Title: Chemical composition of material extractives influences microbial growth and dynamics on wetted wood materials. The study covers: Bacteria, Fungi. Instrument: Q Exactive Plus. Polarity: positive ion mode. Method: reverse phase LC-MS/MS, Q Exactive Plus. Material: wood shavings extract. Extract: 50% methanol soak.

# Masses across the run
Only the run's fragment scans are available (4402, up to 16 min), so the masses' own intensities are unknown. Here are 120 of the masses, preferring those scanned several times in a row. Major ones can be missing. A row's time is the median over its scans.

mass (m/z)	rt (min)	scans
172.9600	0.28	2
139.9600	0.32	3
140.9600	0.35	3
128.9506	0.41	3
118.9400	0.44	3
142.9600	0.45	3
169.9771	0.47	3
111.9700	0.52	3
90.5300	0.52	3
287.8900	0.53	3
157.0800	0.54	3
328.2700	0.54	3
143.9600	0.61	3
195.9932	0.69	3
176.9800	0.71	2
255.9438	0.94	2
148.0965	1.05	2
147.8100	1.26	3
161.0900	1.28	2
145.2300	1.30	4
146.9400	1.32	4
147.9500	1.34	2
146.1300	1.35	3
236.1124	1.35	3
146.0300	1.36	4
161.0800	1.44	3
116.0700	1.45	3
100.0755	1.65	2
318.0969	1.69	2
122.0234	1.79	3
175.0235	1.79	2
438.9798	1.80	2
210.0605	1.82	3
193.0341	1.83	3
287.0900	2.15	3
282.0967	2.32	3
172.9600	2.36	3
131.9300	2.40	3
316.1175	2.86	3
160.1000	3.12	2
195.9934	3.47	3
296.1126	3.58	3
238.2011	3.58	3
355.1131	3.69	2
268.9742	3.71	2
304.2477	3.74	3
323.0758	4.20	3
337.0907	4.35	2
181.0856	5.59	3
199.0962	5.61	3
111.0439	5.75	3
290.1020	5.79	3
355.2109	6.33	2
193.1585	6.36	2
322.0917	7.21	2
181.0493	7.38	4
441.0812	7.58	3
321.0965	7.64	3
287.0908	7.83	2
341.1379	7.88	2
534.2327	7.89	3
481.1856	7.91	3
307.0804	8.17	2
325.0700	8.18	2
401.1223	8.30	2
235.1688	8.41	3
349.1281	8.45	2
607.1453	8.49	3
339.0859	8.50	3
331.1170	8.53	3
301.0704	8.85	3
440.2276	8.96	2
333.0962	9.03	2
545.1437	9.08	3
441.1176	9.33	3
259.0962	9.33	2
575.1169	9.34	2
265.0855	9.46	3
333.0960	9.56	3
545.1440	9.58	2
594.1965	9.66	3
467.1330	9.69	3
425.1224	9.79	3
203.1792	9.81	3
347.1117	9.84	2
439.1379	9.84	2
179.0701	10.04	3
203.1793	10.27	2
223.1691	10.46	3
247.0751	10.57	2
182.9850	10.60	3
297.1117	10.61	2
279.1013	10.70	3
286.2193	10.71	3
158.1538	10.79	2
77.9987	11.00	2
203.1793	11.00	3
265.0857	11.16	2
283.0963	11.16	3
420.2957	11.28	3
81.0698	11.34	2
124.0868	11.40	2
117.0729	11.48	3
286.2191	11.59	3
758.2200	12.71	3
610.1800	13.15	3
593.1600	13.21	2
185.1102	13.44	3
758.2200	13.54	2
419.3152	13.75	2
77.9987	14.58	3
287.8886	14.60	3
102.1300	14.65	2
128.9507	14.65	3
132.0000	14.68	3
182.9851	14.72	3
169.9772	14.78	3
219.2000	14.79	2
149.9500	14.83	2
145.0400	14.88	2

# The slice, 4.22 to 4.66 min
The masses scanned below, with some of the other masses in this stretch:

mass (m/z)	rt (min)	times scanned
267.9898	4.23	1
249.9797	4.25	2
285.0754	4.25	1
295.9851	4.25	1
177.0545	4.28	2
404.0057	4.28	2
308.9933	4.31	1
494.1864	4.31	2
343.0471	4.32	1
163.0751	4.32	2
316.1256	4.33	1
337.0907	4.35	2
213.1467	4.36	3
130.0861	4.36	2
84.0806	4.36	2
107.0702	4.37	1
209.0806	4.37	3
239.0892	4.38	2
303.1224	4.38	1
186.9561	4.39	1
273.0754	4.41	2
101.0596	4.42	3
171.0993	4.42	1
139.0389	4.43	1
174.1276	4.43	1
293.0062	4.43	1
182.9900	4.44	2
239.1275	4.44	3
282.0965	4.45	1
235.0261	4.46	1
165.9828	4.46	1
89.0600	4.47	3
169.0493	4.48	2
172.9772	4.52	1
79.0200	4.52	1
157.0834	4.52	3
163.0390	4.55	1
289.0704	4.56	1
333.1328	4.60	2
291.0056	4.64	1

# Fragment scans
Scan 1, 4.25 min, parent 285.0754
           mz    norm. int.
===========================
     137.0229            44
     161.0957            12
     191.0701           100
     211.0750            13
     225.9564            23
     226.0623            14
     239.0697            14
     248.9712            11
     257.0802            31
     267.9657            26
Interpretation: Neutral losses: CO to 257.0802, CH2O2 to 239.0697, C2H2O3 to 211.0750. Ion formula C16H13O5+; adduct and structure open.

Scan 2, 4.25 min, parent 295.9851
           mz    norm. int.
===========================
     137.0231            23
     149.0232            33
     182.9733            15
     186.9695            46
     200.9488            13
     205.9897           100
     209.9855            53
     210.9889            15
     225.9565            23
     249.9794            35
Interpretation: Likely inorganic or metal-containing ion. Estimated probability 0.65.

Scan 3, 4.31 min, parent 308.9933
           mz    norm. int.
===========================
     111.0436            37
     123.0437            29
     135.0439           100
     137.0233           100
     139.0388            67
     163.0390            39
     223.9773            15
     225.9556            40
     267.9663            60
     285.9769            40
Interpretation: Unassigned.

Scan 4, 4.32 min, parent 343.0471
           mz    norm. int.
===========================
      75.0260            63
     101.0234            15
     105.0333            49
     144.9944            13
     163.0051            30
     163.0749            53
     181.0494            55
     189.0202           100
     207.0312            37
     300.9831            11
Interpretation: Small ions: 101.0234 C4H5O3+.

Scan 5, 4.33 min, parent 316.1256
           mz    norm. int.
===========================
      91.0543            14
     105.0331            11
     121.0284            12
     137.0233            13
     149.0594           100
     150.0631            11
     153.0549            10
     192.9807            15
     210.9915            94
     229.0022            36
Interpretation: Small ions: 153.0549 C8H9O3+, 91.0543 C7H7+.

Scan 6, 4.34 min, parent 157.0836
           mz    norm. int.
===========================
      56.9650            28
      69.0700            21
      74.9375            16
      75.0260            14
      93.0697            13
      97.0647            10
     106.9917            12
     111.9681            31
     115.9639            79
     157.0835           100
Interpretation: Ion formula probably C6H14NaO3+. This ion alone may not settle the call. Some main peaks are unassigned, so the spectrum may be mixed.

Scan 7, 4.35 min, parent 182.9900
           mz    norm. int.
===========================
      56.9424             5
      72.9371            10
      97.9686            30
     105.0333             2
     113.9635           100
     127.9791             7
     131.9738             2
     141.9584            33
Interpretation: Likely inorganic or metal-containing ion. Estimated probability 0.80.

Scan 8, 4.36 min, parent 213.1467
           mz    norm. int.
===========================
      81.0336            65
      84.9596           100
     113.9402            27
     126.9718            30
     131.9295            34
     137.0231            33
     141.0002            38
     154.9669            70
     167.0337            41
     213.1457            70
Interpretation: Ion formula probably C10H22NaO3+. This ion alone may not settle the call. Some main peaks are unassigned, so the spectrum may be mixed.

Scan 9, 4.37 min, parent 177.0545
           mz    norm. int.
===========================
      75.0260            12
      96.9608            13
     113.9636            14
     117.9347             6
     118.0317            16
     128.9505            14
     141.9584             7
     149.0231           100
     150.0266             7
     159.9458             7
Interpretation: Neutral losses: C2H4 to 149.0231. Likely Monoethyl phthalate, CCOC(=O)c1ccccc1C(=O)O or a close isomer (C10H10O4, [M+H-H2O]+). Estimated probability 0.77.
Chance of each structure for C10H10O4 [M+H-H2O]+: Monoethyl phthalate, CCOC(=O)c1ccccc1C(=O)O, p=26%; not listed, p=74%

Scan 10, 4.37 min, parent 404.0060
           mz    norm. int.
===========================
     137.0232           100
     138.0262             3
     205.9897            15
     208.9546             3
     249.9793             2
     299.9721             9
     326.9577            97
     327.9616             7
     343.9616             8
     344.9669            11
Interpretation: Likely inorganic or metal-containing ion. Estimated probability 0.80.

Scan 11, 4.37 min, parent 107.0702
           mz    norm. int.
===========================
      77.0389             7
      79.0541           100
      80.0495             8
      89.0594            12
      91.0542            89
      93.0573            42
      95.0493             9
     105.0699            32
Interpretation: Neutral losses: H2O to 89.0594. Ion formula C4H11O3+; adduct and structure open. Some main peaks are unassigned, so the spectrum may be mixed.

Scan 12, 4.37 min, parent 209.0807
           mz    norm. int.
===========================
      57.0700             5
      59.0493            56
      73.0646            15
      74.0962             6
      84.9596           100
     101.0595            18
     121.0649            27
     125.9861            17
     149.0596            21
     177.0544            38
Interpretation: Neutral losses: CH4O to 177.0544, C2H4O2 to 149.0596. Ion formula C11H13O4+; adduct and structure open. Estimated probability 1.00.
Chance of each structure for C11H12O4 [M+H]+: Sinapaldehyde, COc1cc(C=CC=O)cc(OC)c1O, p=19%; Methyl ferulate, COC(=O)C=Cc1ccc(O)c(OC)c1, p=6%; not listed, p=75%

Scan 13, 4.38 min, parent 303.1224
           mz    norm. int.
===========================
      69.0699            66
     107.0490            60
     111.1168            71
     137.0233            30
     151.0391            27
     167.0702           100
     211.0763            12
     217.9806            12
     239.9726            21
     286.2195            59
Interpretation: C17H19O5+; most likely C17H18O5 as [M+H]+. No structure assigned. Estimated probability 0.81.
Chance of each structure for C17H18O5 [M+H]+: COc1ccc(C2COc3cc(O)ccc3C2)c(OC)c1O, p=24%; Sphaerosin, COc1c(O)ccc(C2COc3cc(O)ccc3C2)c1OC, p=8%; 3-(2-Hydroxy-3,4-dimethoxyphenyl)-7-chromanol, COc1ccc(C2COc3cc(O)ccc3C2)c(O)c1OC, p=4%; not listed, p=64%

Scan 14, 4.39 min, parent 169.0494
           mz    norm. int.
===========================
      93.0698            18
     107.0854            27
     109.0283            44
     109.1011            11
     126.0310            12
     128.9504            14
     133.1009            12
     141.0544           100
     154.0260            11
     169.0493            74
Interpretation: C8H9O4+; most likely C8H8O4 as [M+H]+. No structure assigned. Estimated probability 0.99.
Chance of each structure for C8H8O4 [M+H]+: 2,6-Dimethoxyquinone, COC1=CC(=O)C=C(OC)C1=O, p=16%; 2,5-Dimethoxy-1,4-benzoquinone, COC1=CC(=O)C(OC)=CC1=O, p=10%; 4,5-dimethoxycyclohexa-3,5-diene-1,2-dione, COC1=CC(=O)C(=O)C=C1OC, p=4%; 3,5-dimethoxycyclohexa-3,5-diene-1,2-dione, COC1=CC(=O)C(=O)C(OC)=C1, p=4%; not listed, p=66%

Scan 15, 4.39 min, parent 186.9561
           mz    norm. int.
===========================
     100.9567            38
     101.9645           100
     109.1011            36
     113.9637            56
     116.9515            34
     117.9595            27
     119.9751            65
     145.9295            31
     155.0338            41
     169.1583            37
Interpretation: Likely inorganic or metal-containing ion. Estimated probability 0.80.

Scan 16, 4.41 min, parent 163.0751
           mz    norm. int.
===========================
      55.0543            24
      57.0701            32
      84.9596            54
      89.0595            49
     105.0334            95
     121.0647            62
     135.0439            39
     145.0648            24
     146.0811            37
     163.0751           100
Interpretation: Ion formula C10H11O2+; adduct and structure open. Possibly formed in the source. Estimated probability 1.00.

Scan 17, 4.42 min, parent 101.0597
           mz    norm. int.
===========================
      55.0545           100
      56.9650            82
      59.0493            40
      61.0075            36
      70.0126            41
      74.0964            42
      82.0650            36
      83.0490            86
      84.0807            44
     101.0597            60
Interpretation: Neutral losses: H2O to 83.0490, C2H2O to 59.0493, CH2O2 to 55.0545. Small ions: 83.0490 C5H7O+, 59.0493 C3H7O+, 55.0545 C4H7+.

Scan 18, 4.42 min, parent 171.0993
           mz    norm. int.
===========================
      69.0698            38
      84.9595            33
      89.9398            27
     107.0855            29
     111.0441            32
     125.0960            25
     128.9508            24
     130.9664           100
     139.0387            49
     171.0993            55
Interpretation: Small ions: 111.0441 C6H7O2+.

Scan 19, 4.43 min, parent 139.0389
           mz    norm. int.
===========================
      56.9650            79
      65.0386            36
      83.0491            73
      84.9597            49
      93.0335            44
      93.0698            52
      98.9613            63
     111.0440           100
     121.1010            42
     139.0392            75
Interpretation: Neutral losses: CO to 111.0440, CH2O2 to 93.0335, C2H2O3 to 65.0386. Ion formula C7H7O3+; adduct and structure open.

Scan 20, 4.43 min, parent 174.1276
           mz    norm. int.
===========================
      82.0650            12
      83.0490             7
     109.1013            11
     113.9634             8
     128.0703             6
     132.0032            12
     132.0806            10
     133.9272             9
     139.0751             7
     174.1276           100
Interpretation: Neutral losses: C3H6 to 132.0806. Ion formula probably C12H16N+. A better scan would help confirm this.

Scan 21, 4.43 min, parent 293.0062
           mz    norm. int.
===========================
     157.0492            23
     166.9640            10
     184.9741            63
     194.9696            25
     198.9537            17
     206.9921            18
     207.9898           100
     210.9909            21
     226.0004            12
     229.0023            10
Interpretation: Unassigned.

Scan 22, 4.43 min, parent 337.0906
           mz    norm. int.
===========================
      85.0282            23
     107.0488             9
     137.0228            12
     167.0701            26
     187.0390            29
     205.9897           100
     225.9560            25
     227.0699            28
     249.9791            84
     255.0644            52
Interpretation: Small ions: 107.0488 C7H7O+, 85.0282 C4H5O2+.

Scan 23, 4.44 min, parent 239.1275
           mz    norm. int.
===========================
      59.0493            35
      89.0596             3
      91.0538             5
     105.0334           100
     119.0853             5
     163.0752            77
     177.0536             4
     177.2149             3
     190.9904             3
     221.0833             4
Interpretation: C13H19O4+; most likely C13H18O4 as [M+H]+. No structure assigned. Estimated probability 0.99.
Chance of each structure for C13H18O4 [M+H]+: 2-[2-(2-methoxyethoxy)ethoxy]-1-phenylethanone, COCCOCCOCC(=O)c1ccccc1, p=14%; 1-(2-hydroxypropoxy)propan-2-yl benzoate, CC(O)COCC(C)OC(=O)c1ccccc1, p=9%; not listed, p=77%

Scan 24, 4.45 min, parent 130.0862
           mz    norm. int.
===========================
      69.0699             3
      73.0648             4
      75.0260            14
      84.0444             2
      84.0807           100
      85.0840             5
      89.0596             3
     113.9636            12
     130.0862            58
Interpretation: C6H12NO2+; most likely C6H11NO2 as [M+H]+. No structure assigned. Estimated probability 0.98.

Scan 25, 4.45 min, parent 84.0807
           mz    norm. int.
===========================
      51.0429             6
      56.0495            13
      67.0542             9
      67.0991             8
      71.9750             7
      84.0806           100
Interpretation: Neutral losses: NH3 to 67.0542, C2H4 to 56.0495. C5H10N+; most likely C5H9N as [M+H]+. No structure assigned. Estimated probability 0.86.
Chance of each structure for C5H9N [M+H]+: 2-Methylbutyronitrile, CCC(C)C#N, p=17%; 2-methyl-3-methylideneazetidine, C=C1CNC1C, p=4%; 2-ethylidenecyclopropan-1-amine, CC=C1CC1N, p=3%; not listed, p=76%

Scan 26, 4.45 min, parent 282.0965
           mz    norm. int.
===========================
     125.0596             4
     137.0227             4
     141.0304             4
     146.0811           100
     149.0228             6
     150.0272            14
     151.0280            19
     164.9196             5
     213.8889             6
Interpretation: Ion formula probably C13H16NO6+. A better scan would help confirm this. Estimated probability 0.83.

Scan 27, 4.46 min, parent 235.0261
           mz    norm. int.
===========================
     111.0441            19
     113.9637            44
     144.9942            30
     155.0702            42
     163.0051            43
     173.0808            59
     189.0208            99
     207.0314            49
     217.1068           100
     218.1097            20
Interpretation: Neutral losses: CO to 207.0314, CH2O2 to 189.0208, SO3 to 155.0702. Small ions: 155.0702 C8H11O3+, 111.0441 C6H7O2+.

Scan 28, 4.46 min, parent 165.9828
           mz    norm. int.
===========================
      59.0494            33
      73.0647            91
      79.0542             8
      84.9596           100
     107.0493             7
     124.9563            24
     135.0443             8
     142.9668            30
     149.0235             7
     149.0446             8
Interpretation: Likely inorganic or metal-containing ion. Estimated probability 0.80.

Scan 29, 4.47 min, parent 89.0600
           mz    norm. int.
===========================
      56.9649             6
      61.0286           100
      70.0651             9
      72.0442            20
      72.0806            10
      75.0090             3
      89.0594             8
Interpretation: Neutral losses: C2H4 to 61.0286. [M+H]+ of C4H8O2; a weak lead is Ethyl acetate, CCOC(C)=O or something close to it. Estimated probability 0.51.
Chance of each structure for C4H8O2 [M+H]+: Ethyl acetate, CCOC(C)=O, p=42%; not listed, p=58%

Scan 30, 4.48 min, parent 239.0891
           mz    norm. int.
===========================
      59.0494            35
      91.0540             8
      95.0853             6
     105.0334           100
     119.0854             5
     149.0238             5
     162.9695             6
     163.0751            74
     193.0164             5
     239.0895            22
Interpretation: Tentatively Lactone G (AA-DEG), O=C1CCCCC(=O)OCCOCCO1 (C10H16O5, [M+Na]+). This ion alone may not settle the call. Estimated probability 0.55.

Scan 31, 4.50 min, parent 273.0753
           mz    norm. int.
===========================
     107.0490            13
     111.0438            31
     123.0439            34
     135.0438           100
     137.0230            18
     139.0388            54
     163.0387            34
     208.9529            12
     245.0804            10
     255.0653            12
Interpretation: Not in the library, but it fragments like Dihydrodaidzein (O=C1c2ccc(O)cc2OCC1c1ccc(O)cc1) offset by +15.9949 = +O. Likely C15H12O5, observed as [M+H]+. Probably an extra oxygen (hydroxylated or oxidized form); the site is not known. Treat the relationship as a lead only.

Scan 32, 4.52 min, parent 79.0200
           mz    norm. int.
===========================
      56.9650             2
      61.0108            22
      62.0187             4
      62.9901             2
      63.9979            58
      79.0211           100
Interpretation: Ion formula C2H7OS+; adduct and structure open. Estimated probability 0.91.
Chance of each structure for C2H6OS [M+H]+: Dimethyl sulfoxide, C[S+](C)[O-], p=15%; 2-Mercaptoethanol, OCCS, p=7%; methylsulfanyloxymethane, COSC, p=4%; C=S(C)O, p=4%; 1-sulfanylethanol, CC(O)S, p=4%; not listed, p=66%

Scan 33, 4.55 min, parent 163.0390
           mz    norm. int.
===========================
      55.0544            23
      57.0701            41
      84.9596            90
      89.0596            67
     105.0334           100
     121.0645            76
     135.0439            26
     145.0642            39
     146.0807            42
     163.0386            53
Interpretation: Neutral losses: CO to 135.0439. Ion formula C9H7O3+; adduct and structure open. Some main peaks are unassigned, so the spectrum may be mixed.

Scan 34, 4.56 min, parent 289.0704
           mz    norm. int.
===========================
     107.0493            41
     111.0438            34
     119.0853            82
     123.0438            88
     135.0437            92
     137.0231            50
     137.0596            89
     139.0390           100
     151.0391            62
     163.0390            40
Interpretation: C15H13O6+; most likely C15H12O6 as [M+H]+. No structure assigned. Estimated probability 0.98.
Chance of each structure for C15H12O6 [M+H]+: O=C1c2cc(O)c(O)cc2OCC1c1ccc(O)c(O)c1 (in silico), p=7%; O=C1c2cc(O)cc(O)c2OCC1c1ccc(O)c(O)c1, p=6%; 2-(3,4-dihydroxyphenyl)-2H-chromene-3,7,8-triol, OC1=Cc2ccc(O)c(O)c2OC1c1ccc(O)c(O)c1, p=4%; O=C1c2ccc(O)cc2OCC1c1cc(O)c(O)c(O)c1, p=4%; not listed, p=79%

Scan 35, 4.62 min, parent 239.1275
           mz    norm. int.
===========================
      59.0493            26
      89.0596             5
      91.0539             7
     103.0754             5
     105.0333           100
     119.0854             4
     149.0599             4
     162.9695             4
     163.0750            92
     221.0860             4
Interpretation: C13H19O4+; most likely C13H18O4 as [M+H]+. No structure assigned. Estimated probability 0.99.
Chance of each structure for C13H18O4 [M+H]+: 2-[2-(2-methoxyethoxy)ethoxy]-1-phenylethanone, COCCOCCOCC(=O)c1ccccc1, p=14%; 1-(2-hydroxypropoxy)propan-2-yl benzoate, CC(O)COCC(C)OC(=O)c1ccccc1, p=9%; not listed, p=77%

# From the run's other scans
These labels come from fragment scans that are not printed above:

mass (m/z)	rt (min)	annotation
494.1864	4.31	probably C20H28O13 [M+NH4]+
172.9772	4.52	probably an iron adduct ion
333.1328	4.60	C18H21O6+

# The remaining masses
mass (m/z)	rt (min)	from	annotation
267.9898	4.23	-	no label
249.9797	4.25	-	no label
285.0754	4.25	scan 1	probably C16H13O5+
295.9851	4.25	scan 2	probably an inorganic or metal-containing ion
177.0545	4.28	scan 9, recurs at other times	likely Monoethyl phthalate or an isomer, C10H10O4 [M+H-H2O]+, usually a lab contaminant (perhaps background, or a peak's tail)
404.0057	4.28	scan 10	probably an inorganic or metal-containing ion
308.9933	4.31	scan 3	no label
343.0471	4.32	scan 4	no label
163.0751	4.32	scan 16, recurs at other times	C10H11O2+ (perhaps background, or a peak's tail)
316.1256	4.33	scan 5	no label
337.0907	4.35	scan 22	no label
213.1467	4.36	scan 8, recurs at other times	tentatively C10H22NaO3+ (the spectrum may be mixed) (perhaps background, or a peak's tail)
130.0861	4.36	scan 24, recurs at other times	probably C6H11NO2 [M+H]+ (perhaps background, or a peak's tail)
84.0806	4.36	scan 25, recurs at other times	probably C5H9N [M+H]+ (perhaps background, or a peak's tail)
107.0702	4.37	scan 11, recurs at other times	probably C4H11O3+ (the spectrum may be mixed) (perhaps background, or a peak's tail)
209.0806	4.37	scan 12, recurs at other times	C11H13O4+ (perhaps background, or a peak's tail)
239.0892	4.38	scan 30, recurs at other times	tentatively Lactone G (AA-DEG), C10H16O5 [M+Na]+, usually a lab contaminant (perhaps background, or a peak's tail)
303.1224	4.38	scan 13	probably C17H18O5 [M+H]+
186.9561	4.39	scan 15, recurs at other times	probably an inorganic or metal-containing ion (perhaps background, or a peak's tail)
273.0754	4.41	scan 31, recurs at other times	probably C15H12O5 [M+H]+ (perhaps background, or a peak's tail)
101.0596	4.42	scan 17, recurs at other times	no label (perhaps background, or a peak's tail)
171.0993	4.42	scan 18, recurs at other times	no label (perhaps background, or a peak's tail)
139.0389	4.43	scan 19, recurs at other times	probably C7H7O3+ (perhaps background, or a peak's tail)
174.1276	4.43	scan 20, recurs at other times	tentatively C12H16N+ (perhaps background, or a peak's tail)
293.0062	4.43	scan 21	no label
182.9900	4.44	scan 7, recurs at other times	probably an inorganic or metal-containing ion (perhaps background, or a peak's tail)
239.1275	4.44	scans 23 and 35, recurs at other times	probably C13H18O4 [M+H]+ (perhaps background, or a peak's tail)
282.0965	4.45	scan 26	tentatively C13H16NO6+
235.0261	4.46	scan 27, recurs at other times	no label (perhaps background, or a peak's tail)
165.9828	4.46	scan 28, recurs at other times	probably an inorganic or metal-containing ion (perhaps background, or a peak's tail)
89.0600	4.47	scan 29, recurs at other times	tentatively Ethyl acetate or an isomer, C4H8O2 [M+H]+, usually a lab contaminant (perhaps background, or a peak's tail)
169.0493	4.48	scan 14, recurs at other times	probably C8H8O4 [M+H]+ (perhaps background, or a peak's tail)
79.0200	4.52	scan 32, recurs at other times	C2H7OS+ (perhaps background, or a peak's tail)
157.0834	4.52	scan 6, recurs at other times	tentatively C6H14NaO3+ (the spectrum may be mixed) (perhaps background, or a peak's tail)
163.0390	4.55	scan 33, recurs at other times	probably C9H7O3+ (the spectrum may be mixed) (perhaps background, or a peak's tail)
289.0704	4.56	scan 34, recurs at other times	probably C15H12O6 [M+H]+ (perhaps background, or a peak's tail)
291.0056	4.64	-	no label